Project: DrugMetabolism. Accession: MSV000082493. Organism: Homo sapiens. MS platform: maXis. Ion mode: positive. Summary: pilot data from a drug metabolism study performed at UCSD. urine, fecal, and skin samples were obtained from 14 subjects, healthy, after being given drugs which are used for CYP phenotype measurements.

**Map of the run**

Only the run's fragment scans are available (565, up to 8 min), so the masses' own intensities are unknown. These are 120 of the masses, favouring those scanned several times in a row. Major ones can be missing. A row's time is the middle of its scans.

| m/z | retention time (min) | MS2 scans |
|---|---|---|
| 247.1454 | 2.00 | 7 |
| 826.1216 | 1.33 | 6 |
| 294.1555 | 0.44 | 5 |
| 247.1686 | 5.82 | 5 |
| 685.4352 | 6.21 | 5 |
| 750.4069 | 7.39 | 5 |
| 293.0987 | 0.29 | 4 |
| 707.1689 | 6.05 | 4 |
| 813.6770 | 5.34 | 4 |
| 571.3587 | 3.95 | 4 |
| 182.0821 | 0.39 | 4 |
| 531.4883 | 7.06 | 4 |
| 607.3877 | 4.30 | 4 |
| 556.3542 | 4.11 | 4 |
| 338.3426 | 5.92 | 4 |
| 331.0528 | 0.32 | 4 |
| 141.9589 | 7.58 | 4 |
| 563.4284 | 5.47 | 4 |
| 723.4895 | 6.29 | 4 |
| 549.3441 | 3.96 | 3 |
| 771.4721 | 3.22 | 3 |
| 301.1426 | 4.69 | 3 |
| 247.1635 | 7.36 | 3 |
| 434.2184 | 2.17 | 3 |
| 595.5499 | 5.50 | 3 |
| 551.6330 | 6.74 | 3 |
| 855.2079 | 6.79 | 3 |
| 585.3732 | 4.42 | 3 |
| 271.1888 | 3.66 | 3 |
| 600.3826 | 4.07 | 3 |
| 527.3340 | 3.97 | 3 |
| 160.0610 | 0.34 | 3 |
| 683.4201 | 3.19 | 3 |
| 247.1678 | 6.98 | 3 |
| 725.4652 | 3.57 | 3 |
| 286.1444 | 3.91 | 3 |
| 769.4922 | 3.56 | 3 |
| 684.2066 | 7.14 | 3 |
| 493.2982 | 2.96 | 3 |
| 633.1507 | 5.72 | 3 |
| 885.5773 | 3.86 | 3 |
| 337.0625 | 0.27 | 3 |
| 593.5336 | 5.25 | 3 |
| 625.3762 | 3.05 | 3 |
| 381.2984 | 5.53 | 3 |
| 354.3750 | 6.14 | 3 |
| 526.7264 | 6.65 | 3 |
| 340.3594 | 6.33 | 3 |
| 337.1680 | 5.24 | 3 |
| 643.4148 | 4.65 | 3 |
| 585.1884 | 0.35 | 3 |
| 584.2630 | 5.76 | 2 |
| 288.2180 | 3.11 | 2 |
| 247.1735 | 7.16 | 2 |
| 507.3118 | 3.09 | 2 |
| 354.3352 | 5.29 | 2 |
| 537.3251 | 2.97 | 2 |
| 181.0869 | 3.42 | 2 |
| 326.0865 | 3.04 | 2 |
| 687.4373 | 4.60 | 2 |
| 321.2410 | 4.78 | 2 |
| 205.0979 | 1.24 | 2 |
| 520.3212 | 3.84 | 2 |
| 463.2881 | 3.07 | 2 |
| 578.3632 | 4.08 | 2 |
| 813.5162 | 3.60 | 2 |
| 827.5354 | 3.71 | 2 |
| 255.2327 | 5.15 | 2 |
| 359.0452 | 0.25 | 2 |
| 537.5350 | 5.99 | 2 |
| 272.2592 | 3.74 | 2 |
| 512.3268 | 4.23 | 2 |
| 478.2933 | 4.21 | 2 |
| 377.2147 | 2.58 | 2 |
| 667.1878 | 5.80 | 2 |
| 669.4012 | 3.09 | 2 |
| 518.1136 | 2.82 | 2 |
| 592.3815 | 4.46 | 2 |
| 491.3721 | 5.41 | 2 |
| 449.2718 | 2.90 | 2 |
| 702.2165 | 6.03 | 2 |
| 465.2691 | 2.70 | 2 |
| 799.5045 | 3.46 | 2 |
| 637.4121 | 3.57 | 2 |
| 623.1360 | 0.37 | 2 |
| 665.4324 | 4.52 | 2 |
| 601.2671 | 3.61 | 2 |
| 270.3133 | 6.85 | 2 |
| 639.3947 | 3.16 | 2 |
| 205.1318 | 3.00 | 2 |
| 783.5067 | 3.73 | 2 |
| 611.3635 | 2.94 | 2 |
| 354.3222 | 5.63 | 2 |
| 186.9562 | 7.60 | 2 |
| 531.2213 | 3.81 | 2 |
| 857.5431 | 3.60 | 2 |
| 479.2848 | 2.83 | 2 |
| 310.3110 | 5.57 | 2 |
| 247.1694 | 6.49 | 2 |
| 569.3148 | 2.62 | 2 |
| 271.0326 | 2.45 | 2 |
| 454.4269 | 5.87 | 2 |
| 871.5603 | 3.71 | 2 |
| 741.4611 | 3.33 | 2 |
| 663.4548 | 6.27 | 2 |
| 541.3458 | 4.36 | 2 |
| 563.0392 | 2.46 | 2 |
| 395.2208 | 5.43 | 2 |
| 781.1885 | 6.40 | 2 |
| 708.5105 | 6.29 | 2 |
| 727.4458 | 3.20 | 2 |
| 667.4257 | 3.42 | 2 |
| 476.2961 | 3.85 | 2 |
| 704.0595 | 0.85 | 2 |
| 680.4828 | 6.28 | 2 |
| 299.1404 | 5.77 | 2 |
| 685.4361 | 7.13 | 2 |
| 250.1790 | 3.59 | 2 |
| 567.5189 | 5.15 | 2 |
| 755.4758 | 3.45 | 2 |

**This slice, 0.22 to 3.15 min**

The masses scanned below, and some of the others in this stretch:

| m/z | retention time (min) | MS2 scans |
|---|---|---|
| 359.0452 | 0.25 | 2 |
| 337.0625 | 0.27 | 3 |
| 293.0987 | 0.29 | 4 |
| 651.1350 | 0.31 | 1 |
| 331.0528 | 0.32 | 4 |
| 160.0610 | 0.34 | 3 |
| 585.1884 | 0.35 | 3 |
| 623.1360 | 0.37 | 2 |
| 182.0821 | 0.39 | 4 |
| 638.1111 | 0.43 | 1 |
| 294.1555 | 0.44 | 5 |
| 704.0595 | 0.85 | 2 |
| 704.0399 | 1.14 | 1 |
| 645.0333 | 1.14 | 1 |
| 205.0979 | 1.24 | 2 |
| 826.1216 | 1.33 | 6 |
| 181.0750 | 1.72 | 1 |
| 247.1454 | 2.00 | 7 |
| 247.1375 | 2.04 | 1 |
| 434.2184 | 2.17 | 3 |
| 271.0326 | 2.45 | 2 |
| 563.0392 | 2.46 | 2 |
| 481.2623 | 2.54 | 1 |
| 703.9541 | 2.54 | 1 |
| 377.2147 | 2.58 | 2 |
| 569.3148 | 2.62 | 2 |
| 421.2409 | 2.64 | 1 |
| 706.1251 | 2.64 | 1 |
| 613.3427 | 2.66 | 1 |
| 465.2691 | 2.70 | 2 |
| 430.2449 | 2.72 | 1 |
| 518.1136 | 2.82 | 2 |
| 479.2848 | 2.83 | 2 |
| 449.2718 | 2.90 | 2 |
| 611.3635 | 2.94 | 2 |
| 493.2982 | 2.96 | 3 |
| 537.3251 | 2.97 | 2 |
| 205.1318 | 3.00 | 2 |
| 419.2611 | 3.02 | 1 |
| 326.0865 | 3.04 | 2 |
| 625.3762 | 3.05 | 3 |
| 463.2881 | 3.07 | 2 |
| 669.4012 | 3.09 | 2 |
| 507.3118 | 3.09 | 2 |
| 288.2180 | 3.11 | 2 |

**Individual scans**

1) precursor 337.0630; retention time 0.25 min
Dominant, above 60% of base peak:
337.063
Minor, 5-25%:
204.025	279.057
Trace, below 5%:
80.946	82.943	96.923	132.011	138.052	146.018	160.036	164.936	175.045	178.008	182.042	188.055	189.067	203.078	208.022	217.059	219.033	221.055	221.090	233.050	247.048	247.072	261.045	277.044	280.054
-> Tentative composition C10H9N8O6+. This scan alone may not settle the call. Confidence 0.89.
Annotated peaks:
337.063: precursor
279.057: C8H7N8O4+ (loss of C2H2O2)
277.044: C8H5N8O4+ (loss of C2H4O2)
188.055: C8H6N5O+ (loss of C2H3N3O5)
178.008: C3H4N3O6+ (loss of C7H5N5)

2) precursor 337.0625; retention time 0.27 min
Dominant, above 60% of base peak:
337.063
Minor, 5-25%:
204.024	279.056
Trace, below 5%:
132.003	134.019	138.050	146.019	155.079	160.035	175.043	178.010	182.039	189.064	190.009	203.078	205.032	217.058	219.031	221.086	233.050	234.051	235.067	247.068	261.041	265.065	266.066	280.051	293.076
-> Tentative composition C10H9N8O6+. This scan alone may not settle the call. Confidence 0.86.
Annotated peaks:
337.063: precursor
279.056: C8H7N8O4+ (loss of C2H2O2)
247.068: C8H7N8O2+ (loss of C2H2O4)

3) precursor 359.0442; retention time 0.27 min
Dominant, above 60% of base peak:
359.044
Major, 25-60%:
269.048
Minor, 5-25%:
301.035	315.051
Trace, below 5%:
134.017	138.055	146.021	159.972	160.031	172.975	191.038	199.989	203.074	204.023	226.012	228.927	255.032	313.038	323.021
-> Tentative composition C10H8N8NaO6+. This ion alone may not settle the call. Confidence 0.79.
Annotated peaks:
359.044: precursor
313.038: C9H6N8NaO4+ (loss of CH2O2)
269.048: C8H6N8NaO2+ (loss of C2H2O4)

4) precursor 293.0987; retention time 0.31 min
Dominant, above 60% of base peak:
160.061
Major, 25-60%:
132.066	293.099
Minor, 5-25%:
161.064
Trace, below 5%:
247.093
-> [M+H]+, C10H16N2O8, C(=O)(O)CN(CCN(CC(=O)O)CC(=O)O)CC(=O)O, EDTA [level 2]. Belongs to Organic acids and derivatives / Carboxylic acids and derivatives.
Annotated peaks:
293.099: precursor
247.093: C9H15N2O6+ (loss of CH2O2)
160.061: C6H10NO4+ (*CCN(CC(=O)O)CC(=O)O)
132.066: C5H10NO3+ (loss of C5H7NO5)

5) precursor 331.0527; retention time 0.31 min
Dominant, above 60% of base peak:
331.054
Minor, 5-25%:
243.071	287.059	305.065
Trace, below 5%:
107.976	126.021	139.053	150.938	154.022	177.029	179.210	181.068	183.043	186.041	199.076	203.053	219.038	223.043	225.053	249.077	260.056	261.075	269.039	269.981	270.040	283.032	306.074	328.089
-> Elutes with scan 4, and the two masses fit one molecule, C10H16N2O8, as [M+H]+ there and [M+K]+ here. That would make the ion C10H16KN2O8+.

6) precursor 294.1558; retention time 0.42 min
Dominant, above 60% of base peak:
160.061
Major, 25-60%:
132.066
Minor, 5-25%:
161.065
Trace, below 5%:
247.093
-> Likely formula C12H23NO7 ([M+H]+, ion C12H24NO7+). Confidence 0.77. Class: Carboxylic acids and derivatives.
Annotated peaks:
160.061: C6H10NO4+ (loss of C6H14O3)
132.066: C5H10NO3+ (loss of C7H14O4)

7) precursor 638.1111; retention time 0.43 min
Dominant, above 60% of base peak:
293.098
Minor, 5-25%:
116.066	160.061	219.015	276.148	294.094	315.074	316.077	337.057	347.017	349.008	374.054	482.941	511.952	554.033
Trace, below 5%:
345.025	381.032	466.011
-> Tentative formulas, best first: C30H24NO15+ 0.14. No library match.

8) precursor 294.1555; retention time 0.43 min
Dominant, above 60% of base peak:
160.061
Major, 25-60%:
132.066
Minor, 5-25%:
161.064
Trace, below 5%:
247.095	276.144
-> Likely formula C12H23NO7 ([M+H]+, ion C12H24NO7+). Confidence 0.77. Class: Carboxylic acids and derivatives.
Annotated peaks:
276.144: C12H22NO6+ (loss of H2O)
160.061: C6H10NO4+ (loss of C6H14O3)
132.066: C5H10NO3+ (loss of C7H14O4)

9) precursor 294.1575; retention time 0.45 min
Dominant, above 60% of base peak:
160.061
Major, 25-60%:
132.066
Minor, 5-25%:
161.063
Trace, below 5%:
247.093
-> Likely formula C12H23NO7 ([M+H]+, ion C12H24NO7+). Confidence 0.77. Class: Carboxylic acids and derivatives.
Annotated peaks:
160.061: C6H10NO4+ (loss of C6H14O3)
132.066: C5H10NO3+ (loss of C7H14O4)

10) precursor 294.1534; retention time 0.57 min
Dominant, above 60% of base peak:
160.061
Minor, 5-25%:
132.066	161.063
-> Likely formula C12H23NO7 ([M+H]+, ion C12H24NO7+). Confidence 0.77. Class: Carboxylic acids and derivatives.
Annotated peaks:
160.061: C6H10NO4+ (loss of C6H14O3)
132.066: C5H10NO3+ (loss of C7H14O4)

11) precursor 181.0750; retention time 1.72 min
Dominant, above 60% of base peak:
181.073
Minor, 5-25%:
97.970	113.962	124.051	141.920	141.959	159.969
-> Likely inorganic or metal-containing ion. Confidence 0.80.

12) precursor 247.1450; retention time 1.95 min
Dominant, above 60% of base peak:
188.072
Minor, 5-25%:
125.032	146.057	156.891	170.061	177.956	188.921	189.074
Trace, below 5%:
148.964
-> Composition C14H19N2O2+; not identified further. This scan alone may not settle the call.

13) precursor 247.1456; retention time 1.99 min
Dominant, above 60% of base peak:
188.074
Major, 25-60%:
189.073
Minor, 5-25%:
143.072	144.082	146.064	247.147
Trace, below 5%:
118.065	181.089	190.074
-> Tentative composition C14H19N2O2+. This scan alone may not settle the call. Some main peaks are unassigned, so the spectrum may be mixed.

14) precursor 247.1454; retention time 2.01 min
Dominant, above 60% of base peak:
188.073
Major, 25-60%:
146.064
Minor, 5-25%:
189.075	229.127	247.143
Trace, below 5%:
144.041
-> Composition C14H19N2O2+; not identified further. This scan alone may not settle the call. Some main peaks are unassigned, so the spectrum may be mixed.

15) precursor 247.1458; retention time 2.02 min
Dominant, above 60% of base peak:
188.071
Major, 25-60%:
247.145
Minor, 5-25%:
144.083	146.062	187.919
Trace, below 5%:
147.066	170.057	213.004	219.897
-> Composition C14H19N2O2+; not identified further. This scan alone may not settle the call. Confidence 0.98.
Annotated peaks:
247.145: precursor
188.071: C11H10NO2+ (loss of C3H9N)

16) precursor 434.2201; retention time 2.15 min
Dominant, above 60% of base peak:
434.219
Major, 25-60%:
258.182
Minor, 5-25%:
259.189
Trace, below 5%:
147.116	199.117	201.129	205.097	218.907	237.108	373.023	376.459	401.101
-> Tentative composition C23H32NO7+. This scan alone may not settle the call. Confidence 0.74.
Annotated peaks:
434.219: precursor
259.189: C14H27O4+ (loss of C9H5NO3)
147.116: C11H15+

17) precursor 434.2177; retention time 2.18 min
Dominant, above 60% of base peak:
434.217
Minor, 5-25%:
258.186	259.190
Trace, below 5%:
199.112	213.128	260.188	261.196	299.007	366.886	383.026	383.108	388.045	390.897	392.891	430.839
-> Tentative composition C23H32NO7+. This scan alone may not settle the call. Confidence 0.74.
Candidates for C23H31NO7 [M+H]+, with the chance of each:
dextrorphan O-glucuronide, CN1CCC23CCCCC2C1Cc1ccc(OC2OC(C(=O)O)C(O)C(O)C2O)cc13 24%
CN1CCC23CCC1CC2CCc1ccc(OC2OC(C(=O)O)C(O)C(O)C2O)cc13 3%
none of these 73%
Annotated peaks:
434.217: precursor
258.186: C17H24NO+ (loss of C6H8O6)
213.128: C15H17O+
199.112: C14H15O+

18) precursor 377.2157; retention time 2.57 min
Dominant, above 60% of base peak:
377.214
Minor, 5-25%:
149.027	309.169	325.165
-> Tentative composition C18H33O8+. This ion alone may not settle the call. Confidence 0.62.
Annotated peaks:
377.214: precursor
325.165: C17H25O6+
309.169: C17H25O5+

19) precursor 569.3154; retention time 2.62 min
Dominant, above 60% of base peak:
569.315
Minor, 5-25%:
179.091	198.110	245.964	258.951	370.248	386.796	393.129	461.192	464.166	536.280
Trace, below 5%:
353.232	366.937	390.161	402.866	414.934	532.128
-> Composition C24H50NaO13+; not identified further. This ion alone may not settle the call.

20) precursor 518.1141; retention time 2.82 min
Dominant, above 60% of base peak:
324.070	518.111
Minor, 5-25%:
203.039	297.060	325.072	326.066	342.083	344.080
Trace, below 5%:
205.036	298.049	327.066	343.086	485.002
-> Composition C24H22ClFN3O7+; not identified further. Confidence 0.99. Class: Benzodiazepines.
Annotated peaks:
518.111: precursor
203.039: C8H9ClFN2O+

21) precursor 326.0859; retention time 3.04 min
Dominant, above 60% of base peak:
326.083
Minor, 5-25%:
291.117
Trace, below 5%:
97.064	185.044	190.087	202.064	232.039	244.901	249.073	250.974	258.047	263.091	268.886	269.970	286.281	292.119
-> Likely Midazolam, Cc1ncc2n1-c1ccc(Cl)cc1C(c1ccccc1F)=NC2 (C18H13ClFN3, [M+H]+).

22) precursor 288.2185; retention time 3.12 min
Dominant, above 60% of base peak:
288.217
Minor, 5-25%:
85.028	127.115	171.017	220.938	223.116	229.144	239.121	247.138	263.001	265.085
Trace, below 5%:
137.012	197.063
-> Tentative composition C15H30NO4+.

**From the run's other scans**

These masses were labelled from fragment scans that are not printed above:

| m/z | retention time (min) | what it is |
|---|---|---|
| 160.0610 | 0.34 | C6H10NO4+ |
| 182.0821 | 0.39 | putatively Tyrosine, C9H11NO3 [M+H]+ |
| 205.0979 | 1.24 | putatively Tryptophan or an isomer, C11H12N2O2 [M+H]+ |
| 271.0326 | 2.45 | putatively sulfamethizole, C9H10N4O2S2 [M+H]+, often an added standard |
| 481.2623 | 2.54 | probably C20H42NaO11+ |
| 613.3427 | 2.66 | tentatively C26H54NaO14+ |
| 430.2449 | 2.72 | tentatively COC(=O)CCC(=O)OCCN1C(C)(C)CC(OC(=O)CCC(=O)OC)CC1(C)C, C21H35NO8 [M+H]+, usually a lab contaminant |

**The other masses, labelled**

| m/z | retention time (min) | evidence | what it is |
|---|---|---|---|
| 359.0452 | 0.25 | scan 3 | tentatively C10H8N8NaO6+ |
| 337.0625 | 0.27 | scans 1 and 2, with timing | tentatively C10H9N8O6+, though it may just be [M+2Na-H]+ of the molecule that gives 293.0987 (putatively EDTA), usually a lab contaminant |
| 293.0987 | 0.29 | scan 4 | putatively EDTA, C10H16N2O8 [M+H]+, usually a lab contaminant |
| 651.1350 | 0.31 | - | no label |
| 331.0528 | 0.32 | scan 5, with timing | probably [M+K]+ of the molecule that gives 293.0987 (putatively EDTA), usually a lab contaminant |
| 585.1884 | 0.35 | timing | probably [2M+H]+ of the molecule that gives 293.0987 (putatively EDTA), usually a lab contaminant |
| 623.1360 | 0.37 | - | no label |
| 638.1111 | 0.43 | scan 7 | no label |
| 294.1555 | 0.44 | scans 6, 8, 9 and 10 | probably C12H23NO7 [M+H]+ |
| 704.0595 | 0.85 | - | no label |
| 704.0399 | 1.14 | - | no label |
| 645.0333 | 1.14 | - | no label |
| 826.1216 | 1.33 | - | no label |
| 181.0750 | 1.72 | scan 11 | probably an inorganic or metal-containing ion |
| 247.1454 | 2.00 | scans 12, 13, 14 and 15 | probably C14H19N2O2+ |
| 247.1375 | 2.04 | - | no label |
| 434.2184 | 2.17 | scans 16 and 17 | tentatively C23H32NO7+ |
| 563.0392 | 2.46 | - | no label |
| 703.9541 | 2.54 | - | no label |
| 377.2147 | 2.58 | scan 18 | tentatively C18H33O8+ |
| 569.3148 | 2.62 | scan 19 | probably C24H50NaO13+ |
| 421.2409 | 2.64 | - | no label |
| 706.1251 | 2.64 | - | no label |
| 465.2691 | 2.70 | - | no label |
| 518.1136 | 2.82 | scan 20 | C24H22ClFN3O7+ |
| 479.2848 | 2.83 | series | likely a PEG-type polymer or detergent, one of a series with steps of C2H4O |
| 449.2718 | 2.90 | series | likely a PEG-type polymer or detergent, one of a series with steps of C2H4O |
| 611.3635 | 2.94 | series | likely a PEG-type polymer or detergent, one of a series with steps of C2H4O |
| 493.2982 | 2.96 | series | likely a PEG-type polymer or detergent, one of a series with steps of C2H4O |
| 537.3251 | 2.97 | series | likely a PEG-type polymer or detergent, one of a series with steps of C2H4O |
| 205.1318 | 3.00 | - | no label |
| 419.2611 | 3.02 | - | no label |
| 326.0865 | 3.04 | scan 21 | likely Midazolam, C18H13ClFN3 [M+H]+ |
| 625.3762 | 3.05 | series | likely a PEG-type polymer or detergent, one of a series with steps of C2H4O |
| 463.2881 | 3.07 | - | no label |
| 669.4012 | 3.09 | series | likely a PEG-type polymer or detergent, one of a series with steps of C2H4O |
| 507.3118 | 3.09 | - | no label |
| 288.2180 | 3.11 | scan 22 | tentatively C15H30NO4+ |

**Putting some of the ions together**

- At 0.29 min, 3 masses probably come from one molecule, putatively EDTA (C10H16N2O8), usually a lab contaminant: 293.0987 [M+H]+, 331.0528 [M+K]+ and 585.1884 [2M+H]+.